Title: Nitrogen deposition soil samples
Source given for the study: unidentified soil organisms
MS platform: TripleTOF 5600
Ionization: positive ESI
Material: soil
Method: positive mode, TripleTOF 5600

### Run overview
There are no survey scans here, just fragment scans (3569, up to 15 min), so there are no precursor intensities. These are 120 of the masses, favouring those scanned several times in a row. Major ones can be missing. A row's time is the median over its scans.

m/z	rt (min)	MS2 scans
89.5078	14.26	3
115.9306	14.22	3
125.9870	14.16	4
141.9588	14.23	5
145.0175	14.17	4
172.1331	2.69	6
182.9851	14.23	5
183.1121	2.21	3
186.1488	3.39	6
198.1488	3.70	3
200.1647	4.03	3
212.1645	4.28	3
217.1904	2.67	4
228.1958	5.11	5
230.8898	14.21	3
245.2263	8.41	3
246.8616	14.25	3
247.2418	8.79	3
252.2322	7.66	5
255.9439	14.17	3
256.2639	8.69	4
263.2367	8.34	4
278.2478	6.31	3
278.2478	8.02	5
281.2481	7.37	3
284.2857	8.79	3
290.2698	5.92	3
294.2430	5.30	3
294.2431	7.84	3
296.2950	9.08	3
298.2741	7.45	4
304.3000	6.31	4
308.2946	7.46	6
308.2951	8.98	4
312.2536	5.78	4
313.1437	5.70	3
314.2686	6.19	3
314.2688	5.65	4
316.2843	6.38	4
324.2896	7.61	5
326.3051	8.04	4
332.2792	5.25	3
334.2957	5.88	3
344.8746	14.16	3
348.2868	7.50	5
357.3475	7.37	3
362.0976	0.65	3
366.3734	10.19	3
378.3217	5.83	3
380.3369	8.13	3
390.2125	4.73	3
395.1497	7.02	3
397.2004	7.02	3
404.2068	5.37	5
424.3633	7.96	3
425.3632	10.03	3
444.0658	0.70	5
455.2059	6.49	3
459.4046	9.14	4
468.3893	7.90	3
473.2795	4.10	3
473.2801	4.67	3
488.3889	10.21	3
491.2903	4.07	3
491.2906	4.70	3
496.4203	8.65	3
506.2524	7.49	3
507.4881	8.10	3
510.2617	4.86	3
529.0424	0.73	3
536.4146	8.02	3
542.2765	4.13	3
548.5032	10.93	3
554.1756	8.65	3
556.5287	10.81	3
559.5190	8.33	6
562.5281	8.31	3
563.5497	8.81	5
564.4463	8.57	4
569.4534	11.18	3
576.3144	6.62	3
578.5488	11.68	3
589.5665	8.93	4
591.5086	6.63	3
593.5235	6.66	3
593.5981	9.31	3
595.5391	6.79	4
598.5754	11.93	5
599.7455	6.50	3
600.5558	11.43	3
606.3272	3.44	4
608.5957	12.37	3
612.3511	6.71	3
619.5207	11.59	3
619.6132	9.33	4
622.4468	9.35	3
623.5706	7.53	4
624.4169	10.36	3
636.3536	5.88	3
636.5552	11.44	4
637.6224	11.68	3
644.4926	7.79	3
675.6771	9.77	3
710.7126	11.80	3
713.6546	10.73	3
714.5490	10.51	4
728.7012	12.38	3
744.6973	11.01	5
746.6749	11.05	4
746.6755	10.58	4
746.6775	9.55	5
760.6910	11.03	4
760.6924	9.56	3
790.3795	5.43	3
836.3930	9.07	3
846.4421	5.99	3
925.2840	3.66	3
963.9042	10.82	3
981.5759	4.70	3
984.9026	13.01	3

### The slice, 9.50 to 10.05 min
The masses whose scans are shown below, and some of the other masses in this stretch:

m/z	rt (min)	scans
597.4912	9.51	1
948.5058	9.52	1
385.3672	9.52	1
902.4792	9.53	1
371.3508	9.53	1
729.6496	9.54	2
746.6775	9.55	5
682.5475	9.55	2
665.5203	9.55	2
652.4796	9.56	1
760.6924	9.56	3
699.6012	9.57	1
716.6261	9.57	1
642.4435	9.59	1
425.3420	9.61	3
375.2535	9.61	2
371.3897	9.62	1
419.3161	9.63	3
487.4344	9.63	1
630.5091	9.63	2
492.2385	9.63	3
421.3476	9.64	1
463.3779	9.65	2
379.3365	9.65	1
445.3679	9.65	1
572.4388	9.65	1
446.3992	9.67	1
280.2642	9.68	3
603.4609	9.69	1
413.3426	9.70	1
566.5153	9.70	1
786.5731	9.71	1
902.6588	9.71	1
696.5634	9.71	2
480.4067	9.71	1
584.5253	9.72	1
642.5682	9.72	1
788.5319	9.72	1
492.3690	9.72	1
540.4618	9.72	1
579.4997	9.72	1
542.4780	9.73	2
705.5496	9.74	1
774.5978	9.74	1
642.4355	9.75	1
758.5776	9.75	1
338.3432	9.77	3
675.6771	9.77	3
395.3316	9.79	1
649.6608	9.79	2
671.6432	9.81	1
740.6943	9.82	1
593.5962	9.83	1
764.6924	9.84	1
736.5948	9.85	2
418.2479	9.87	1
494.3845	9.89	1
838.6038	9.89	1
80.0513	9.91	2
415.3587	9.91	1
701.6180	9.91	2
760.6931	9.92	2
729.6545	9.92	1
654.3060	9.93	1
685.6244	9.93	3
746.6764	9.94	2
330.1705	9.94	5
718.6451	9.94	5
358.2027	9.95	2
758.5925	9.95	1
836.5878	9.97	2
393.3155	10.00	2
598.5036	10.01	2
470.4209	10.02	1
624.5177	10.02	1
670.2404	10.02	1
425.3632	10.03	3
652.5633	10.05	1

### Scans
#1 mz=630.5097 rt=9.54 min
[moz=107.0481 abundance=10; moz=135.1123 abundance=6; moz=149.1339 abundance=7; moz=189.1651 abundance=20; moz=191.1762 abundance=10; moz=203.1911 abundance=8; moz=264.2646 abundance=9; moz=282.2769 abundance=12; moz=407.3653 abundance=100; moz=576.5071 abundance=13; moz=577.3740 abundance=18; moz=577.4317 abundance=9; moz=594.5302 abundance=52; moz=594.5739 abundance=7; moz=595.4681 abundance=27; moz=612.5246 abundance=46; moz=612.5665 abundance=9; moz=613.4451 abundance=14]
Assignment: Best ion formula, uncertain: C39H68NO5+. A better scan would help confirm this.

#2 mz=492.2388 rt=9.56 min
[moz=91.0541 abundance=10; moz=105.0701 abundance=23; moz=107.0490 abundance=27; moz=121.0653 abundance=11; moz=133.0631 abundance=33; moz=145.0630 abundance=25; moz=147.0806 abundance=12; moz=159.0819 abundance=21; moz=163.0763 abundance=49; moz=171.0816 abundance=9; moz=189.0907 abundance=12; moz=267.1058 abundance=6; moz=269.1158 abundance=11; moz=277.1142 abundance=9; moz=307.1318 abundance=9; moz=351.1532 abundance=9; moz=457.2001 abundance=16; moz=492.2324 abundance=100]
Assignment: Ion C29H34NO6+, likely [M+NH4]+ of C29H30O6; structure open.
Candidates for C29H30O6 [M+NH4]+, with the chance of each: 0.09 c1ccc(OCC2CO2)c(Cc2cccc(Cc3ccccc3OCC3CO3)c2OCC2CO2)c1; 0.06 CC(c1ccc(OCC2CO2)cc1)(c1ccc(OCC2CO2)cc1)c1ccc(OCC2CO2)cc1; 0.04 c1cc(OCC2CO2)ccc1Cc1ccc(Cc2ccc(OCC3CO3)cc2)c(OCC2CO2)c1; 0.81 not listed

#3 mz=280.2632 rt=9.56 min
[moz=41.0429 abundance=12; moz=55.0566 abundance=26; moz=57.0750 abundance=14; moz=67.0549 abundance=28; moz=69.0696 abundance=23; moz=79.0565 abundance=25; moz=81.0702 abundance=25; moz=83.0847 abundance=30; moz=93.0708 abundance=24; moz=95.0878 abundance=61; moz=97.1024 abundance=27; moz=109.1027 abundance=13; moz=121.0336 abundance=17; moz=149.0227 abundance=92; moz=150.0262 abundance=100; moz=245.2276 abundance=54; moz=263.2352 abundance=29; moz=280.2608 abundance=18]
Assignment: Ion formula C18H34NO+; adduct and structure open. Much of the strong signal is not assigned to this ion.

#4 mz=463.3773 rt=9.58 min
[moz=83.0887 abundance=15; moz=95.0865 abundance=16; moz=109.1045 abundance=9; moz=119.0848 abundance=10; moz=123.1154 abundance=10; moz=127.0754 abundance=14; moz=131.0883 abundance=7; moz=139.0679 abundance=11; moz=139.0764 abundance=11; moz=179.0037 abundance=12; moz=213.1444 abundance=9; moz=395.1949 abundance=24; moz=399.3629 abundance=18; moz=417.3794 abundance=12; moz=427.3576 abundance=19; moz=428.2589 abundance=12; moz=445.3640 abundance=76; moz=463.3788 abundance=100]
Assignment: Best ion formula, uncertain: C29H51O4+.
Candidates for C29H50O4 [M+H]+, with the chance of each: 0.12 (3beta,22R,23R,24S)-3,22,23-Trihydroxystigmastan-6-one, CCC(C(C)C)C(O)C(O)C(C)C1CCC2C3CC(=O)C4CC(O)CCC4(C)C3CCC12C; 0.88 not listed

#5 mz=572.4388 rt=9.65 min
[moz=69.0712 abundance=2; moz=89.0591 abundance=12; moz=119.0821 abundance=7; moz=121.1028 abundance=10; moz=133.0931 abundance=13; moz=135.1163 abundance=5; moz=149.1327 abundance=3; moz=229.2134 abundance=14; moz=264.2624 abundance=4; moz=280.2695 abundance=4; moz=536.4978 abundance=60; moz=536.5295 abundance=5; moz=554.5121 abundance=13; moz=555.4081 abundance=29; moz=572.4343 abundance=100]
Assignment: Best ion formula, uncertain: C28H62NO10+. The call may need more than this one scan.

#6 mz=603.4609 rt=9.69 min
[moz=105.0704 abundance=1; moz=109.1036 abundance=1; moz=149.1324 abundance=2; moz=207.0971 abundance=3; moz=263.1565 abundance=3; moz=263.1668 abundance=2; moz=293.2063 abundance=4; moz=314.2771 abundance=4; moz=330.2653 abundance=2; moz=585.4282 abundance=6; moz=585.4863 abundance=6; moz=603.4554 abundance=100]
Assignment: Best ion formula, uncertain: C35H64NaO6+. Another ion of the same compound would help confirm this.

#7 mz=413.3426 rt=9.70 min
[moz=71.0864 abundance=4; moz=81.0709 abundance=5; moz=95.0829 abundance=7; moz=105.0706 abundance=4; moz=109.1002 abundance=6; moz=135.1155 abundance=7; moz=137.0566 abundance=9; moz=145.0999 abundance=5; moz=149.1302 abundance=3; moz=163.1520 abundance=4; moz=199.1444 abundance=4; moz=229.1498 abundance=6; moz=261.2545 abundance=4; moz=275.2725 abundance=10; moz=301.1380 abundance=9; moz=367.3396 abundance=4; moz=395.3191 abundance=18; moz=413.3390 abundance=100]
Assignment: Best ion formula, uncertain: C28H45O2+.

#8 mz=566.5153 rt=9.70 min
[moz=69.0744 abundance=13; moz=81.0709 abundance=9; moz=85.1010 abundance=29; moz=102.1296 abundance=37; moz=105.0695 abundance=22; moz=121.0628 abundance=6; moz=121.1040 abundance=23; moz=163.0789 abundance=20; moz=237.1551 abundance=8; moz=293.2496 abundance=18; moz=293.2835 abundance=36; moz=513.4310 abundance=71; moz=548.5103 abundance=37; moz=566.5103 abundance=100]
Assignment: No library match. No confident formula. Fragments with one fitting formula: 85.1010 C6H13+, 81.0709 C6H9+.

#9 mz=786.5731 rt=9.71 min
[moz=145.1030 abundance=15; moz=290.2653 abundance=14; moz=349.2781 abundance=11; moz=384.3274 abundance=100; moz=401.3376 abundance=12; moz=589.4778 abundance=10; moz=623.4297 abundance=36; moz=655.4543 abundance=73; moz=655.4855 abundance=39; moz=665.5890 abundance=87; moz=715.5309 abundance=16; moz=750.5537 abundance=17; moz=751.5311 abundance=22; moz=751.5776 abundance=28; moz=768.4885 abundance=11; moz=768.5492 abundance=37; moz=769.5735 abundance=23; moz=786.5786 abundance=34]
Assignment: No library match. No confident formula. Neutral losses: H2O + NH3 to 751.5311, 2 H2O to 750.5537.

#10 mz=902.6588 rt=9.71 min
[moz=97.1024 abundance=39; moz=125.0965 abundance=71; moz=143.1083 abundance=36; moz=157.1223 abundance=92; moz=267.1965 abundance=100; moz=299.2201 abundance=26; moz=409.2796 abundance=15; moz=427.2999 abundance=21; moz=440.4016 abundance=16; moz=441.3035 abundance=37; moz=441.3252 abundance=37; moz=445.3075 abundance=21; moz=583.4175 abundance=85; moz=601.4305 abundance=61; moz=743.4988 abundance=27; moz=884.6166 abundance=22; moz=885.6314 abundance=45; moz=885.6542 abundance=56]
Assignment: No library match. No confident formula. Neutral losses: NH3 to 885.6314. Fragments with one fitting formula: 97.1024 C7H13+.

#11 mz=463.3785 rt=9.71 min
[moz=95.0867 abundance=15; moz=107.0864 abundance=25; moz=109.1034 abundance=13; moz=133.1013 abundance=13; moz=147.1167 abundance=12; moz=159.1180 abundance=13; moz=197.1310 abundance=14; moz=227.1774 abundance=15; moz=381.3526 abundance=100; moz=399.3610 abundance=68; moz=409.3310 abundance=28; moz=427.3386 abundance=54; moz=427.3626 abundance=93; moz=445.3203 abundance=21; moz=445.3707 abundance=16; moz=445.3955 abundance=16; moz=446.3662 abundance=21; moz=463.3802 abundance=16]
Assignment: Fragment formulas: 445.3707 C29H49O3+, 409.3310 C25H45O4+, 399.3610 C28H47O+, 381.3526 C28H45+, 227.1774 C17H23+, 107.0864 C8H11+. Best ion formula, uncertain: C29H51O4+.

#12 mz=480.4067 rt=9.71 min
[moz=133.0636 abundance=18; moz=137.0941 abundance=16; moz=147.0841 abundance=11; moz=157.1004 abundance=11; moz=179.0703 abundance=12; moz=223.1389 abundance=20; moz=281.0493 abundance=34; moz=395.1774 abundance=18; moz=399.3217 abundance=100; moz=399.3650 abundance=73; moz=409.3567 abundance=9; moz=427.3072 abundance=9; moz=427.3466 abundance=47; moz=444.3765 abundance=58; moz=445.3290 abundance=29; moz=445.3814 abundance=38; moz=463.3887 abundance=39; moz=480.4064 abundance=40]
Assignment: Best ion formula, uncertain: C29H54NO4+. A better scan would help confirm this.

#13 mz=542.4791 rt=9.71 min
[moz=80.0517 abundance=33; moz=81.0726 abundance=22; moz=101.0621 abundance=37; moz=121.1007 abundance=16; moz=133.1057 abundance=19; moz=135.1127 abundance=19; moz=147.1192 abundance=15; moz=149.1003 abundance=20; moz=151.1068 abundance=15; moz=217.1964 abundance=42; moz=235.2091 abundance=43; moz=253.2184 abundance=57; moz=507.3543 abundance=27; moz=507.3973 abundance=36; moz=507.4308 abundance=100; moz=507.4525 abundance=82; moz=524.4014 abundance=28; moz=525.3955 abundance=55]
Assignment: Peaks explained: 253.2184 C16H29O2+, 217.1964 C16H25+, 121.1007 C9H13+. Best ion formula, uncertain: C32H64NO5+. Much of the strong signal is not assigned to this ion.

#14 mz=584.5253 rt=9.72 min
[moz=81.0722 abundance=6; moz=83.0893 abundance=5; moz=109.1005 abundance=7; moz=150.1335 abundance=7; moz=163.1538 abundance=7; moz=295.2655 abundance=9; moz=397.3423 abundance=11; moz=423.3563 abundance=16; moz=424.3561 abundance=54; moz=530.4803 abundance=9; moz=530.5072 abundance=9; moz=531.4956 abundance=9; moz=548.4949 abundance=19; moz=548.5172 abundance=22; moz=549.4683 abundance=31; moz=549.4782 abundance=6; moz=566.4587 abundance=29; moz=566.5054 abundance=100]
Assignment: Assigned product ions: 531.4956 C32H67O5+, 530.4803 C31H64NO5+, 295.2655 C19H35O2+. Best ion formula, uncertain: C35H70NO5+. Much of the strong signal is not assigned to this ion.

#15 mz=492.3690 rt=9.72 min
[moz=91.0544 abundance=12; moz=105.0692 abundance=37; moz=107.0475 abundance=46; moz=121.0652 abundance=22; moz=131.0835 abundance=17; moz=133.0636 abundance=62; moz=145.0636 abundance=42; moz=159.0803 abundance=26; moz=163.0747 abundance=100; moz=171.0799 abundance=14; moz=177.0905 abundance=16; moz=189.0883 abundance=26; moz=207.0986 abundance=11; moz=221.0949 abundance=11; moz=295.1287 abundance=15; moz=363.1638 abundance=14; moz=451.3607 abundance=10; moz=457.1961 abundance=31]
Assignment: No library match. No confident formula. Fragments with one fitting formula: 91.0544 C7H7+.

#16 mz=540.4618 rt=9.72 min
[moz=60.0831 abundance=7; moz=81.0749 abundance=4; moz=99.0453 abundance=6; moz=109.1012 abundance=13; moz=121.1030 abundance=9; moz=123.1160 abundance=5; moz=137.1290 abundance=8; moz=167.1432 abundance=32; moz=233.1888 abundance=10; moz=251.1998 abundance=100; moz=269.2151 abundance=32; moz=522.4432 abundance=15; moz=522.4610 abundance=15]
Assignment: Best ion formula, uncertain: C32H62NO5+.

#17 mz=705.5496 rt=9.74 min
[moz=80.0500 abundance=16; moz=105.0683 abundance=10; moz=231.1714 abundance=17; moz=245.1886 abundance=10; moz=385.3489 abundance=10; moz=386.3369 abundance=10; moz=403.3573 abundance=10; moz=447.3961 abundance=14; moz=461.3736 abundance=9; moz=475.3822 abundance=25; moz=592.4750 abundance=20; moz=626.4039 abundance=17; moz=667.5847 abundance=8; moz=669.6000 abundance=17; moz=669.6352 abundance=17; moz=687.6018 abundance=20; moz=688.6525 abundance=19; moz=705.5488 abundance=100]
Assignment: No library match. No confident formula. Fragments with one fitting formula: 80.0500 C5H6N+.

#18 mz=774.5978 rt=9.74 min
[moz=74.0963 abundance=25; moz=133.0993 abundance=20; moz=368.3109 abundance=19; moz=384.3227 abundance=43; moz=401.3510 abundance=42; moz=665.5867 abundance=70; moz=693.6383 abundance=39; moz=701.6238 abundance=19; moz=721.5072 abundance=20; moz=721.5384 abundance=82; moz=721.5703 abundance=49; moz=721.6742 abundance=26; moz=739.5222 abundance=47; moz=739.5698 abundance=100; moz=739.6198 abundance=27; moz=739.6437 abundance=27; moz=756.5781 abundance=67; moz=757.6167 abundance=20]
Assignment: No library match. No confident formula. Fragments with one fitting formula: 74.0963 C4H12N+.

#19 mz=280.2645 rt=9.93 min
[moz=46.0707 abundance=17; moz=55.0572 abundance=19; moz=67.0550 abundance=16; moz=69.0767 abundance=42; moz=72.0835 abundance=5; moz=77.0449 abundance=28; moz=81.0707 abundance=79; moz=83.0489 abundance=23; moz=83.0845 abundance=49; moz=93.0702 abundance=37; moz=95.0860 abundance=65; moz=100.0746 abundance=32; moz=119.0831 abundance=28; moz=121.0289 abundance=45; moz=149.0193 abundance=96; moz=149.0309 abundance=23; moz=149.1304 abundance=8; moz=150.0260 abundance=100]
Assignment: Best ion formula, uncertain: C18H34NO+. Possibly formed in the source. Much of the strong signal is not assigned to this ion.

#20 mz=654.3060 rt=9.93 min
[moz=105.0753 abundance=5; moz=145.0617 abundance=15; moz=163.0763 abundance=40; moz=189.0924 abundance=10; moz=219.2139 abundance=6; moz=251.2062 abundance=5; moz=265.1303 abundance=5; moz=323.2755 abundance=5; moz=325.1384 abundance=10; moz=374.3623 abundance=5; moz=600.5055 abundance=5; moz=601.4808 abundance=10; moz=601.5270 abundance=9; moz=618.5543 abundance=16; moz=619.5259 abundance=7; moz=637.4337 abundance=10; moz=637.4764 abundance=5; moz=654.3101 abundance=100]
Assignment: Best ion formula, uncertain: C39H44NO8+. A better scan would help confirm this.

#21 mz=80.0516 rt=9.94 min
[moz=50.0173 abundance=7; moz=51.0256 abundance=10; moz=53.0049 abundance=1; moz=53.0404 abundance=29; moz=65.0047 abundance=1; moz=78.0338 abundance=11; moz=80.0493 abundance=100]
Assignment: Ion formula C5H6N+; adduct and structure open.

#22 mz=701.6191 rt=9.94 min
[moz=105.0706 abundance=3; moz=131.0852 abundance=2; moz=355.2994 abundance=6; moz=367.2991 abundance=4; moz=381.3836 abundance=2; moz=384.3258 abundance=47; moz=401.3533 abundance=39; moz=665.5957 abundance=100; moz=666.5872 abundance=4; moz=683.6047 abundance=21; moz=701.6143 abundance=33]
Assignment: Tentatively CCCCCCC(O)CCCCCCCCCCC(=O)NCc1cccc(CNC(=O)CCCCCCCCCCC(O)CCCCCC)c1 or a related isomer (C44H80N2O4, [M+H]+). Likely class: Fatty Acyls.

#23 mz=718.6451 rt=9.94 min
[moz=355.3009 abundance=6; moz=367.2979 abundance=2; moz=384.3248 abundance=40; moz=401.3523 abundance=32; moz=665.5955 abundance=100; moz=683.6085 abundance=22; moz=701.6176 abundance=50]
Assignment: Fragments: 701.6176 C44H81N2O4+, 665.5955 C44H77N2O2+. Ion C44H84N3O4+, likely [M+NH4]+ of C44H80N2O4; structure open.

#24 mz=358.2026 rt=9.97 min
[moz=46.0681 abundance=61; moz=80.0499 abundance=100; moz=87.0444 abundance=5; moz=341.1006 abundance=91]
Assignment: Best ion formula, uncertain: C21H28NO4+.

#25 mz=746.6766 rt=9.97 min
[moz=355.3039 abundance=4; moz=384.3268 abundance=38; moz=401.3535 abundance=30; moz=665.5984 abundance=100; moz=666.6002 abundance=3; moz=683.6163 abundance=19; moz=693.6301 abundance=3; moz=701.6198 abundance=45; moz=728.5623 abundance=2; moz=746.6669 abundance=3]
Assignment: Best ion formula, uncertain: C46H88N3O4+. Another ion of the same compound would help confirm this.

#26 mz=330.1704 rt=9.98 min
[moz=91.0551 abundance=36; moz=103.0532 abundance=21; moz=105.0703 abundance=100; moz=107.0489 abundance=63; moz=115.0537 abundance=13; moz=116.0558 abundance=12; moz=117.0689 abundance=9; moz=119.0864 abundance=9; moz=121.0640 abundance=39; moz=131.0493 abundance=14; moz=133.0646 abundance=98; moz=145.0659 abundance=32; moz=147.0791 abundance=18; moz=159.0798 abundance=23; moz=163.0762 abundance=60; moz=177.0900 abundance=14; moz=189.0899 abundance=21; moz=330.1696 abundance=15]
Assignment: Peaks explained: 133.0646 C9H9O+, 105.0703 C8H9+. Tentatively c1cc(OCC2CO2)ccc1Cc1ccc(OCC2CO2)cc1 or a related isomer (C19H20O4, [M+NH4]+). Likely class: Benzene and substituted derivatives.
Candidates for C19H20O4 [M+NH4]+, with the chance of each: 0.30 c1cc(OCC2CO2)ccc1Cc1ccc(OCC2CO2)cc1; 0.12 c1ccc(OCC2CO2)c(Cc2ccccc2OCC2CO2)c1; 0.07 c1ccc(OCC2CO2)c(Cc2ccc(OCC3CO3)cc2)c1; 0.51 not listed

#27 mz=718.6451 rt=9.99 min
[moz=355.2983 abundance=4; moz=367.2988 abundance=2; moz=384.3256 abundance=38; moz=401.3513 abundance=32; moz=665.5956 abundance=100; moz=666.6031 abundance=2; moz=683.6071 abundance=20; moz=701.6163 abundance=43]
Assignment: Assigned product ions: 701.6163 C44H81N2O4+, 683.6071 C44H79N2O3+, 665.5956 C44H77N2O2+, 401.3513 C26H45N2O+. Ion C44H84N3O4+, likely [M+NH4]+ of C44H80N2O4; structure open.

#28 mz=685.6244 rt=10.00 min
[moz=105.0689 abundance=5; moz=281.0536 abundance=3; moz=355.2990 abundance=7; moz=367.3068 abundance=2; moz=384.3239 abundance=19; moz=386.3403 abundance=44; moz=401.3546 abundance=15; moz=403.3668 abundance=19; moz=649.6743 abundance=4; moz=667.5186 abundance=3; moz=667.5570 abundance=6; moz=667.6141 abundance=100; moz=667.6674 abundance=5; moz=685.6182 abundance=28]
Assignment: Peaks explained: 667.6141 C44H79N2O2+, 386.3403 C26H44NO+. Ion C44H81N2O3+, likely [M+H]+ of C44H80N2O3; structure open. Likely class: Fatty Acyls.
Candidates for C44H80N2O3 [M+H]+, with the chance of each: 0.23 CCCCCCCCCCCCCCCCCC(=O)NCc1cccc(CNC(=O)CCCCCCCCCCC(O)CCCCCC)c1; 0.03 CCCCCCCCCCCCCCCCCC(=O)NCc1cccc(CNC(=O)CCCCCCCCCCCCCCCCCO)c1 (in silico); 0.74 not listed

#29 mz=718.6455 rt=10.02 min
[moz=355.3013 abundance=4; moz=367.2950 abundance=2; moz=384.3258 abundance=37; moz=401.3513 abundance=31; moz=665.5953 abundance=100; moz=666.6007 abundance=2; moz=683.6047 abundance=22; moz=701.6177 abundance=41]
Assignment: Ion C44H84N3O4+, likely [M+NH4]+ of C44H80N2O4; structure open.

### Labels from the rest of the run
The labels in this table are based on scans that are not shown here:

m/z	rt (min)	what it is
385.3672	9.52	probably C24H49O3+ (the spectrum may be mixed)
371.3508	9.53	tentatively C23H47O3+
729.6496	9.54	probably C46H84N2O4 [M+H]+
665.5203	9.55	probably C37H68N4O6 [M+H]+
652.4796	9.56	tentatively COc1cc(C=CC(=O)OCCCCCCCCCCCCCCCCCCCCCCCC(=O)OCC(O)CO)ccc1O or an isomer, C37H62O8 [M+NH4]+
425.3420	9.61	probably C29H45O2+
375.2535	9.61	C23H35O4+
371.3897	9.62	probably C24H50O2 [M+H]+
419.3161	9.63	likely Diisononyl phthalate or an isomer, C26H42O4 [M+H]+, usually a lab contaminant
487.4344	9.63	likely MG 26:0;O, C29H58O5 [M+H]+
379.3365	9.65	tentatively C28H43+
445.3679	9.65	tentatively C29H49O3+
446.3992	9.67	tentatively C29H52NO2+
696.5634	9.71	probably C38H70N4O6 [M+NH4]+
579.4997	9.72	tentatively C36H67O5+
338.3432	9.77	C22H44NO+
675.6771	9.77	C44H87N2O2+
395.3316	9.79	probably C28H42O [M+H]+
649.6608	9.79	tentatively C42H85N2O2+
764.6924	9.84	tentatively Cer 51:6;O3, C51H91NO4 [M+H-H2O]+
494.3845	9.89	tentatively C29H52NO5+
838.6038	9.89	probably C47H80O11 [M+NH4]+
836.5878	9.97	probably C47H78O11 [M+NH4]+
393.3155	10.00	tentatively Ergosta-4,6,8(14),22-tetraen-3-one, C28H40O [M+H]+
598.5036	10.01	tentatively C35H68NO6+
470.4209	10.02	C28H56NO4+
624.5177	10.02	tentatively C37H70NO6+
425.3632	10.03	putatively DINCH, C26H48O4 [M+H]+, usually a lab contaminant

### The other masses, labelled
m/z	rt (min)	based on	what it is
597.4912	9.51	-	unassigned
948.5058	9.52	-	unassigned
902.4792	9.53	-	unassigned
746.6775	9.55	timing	probably [M+NH4]+ of the molecule that gives 729.6496 (C46H84N2O4)
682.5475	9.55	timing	probably [M+NH4]+ of the molecule that gives 665.5203 (C37H68N4O6)
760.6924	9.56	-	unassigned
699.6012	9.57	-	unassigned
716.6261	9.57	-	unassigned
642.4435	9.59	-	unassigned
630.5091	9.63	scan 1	tentatively C39H68NO5+
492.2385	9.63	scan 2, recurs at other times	probably C29H30O6 [M+NH4]+ (perhaps background, or a peak's tail)
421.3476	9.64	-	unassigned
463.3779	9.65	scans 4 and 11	tentatively C29H51O4+
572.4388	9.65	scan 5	tentatively C28H62NO10+
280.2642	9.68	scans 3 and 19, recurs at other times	probably C18H34NO+ (the spectrum may be mixed) (perhaps background, or a peak's tail)
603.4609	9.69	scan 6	tentatively C35H64NaO6+
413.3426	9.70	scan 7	tentatively C28H45O2+
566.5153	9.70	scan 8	unassigned
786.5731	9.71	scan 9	unassigned
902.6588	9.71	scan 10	unassigned
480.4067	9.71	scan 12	tentatively C29H54NO4+
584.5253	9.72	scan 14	tentatively C35H70NO5+ (the spectrum may be mixed)
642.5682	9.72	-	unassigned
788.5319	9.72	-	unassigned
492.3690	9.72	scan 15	unassigned
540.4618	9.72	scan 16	tentatively C32H62NO5+
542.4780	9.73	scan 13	tentatively C32H64NO5+ (the spectrum may be mixed)
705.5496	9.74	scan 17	unassigned
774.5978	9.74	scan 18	unassigned
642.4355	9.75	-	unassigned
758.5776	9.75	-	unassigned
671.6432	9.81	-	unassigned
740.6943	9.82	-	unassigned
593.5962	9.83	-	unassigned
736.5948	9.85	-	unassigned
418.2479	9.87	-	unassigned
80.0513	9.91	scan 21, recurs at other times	probably C5H6N+ (perhaps background, or a peak's tail)
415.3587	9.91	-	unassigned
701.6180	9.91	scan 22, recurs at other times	tentatively CCCCCCC(O)CCCCCCCCCCC(=O)NCc1cccc(CNC(=O)CCCCCCCCCCC(O)CCCCCC)c1 or an isomer, C44H80N2O4 [M+H]+, usually a lab contaminant (perhaps background, or a peak's tail)
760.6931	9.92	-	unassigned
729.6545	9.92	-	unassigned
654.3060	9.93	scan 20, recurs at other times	tentatively C39H44NO8+ (perhaps background, or a peak's tail)
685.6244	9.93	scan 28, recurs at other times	probably C44H80N2O3 [M+H]+ (perhaps background, or a peak's tail)
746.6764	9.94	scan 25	tentatively C46H88N3O4+
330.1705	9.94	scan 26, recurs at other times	tentatively c1cc(OCC2CO2)ccc1Cc1ccc(OCC2CO2)cc1 or an isomer, C19H20O4 [M+NH4]+, usually a lab contaminant (perhaps background, or a peak's tail)
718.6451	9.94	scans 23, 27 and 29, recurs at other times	probably C44H80N2O4 [M+NH4]+ (perhaps background, or a peak's tail)
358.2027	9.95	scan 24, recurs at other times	tentatively C21H28NO4+ (perhaps background, or a peak's tail)
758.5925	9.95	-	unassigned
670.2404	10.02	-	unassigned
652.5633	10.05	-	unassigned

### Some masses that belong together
- At 9.54 min, 2 masses probably come from one molecule, C46H84N2O4: 729.6496 [M+H]+ and 746.6775 [M+NH4]+.
- At 9.55 min, 2 masses probably come from one molecule, C37H68N4O6: 665.5203 [M+H]+ and 682.5475 [M+NH4]+.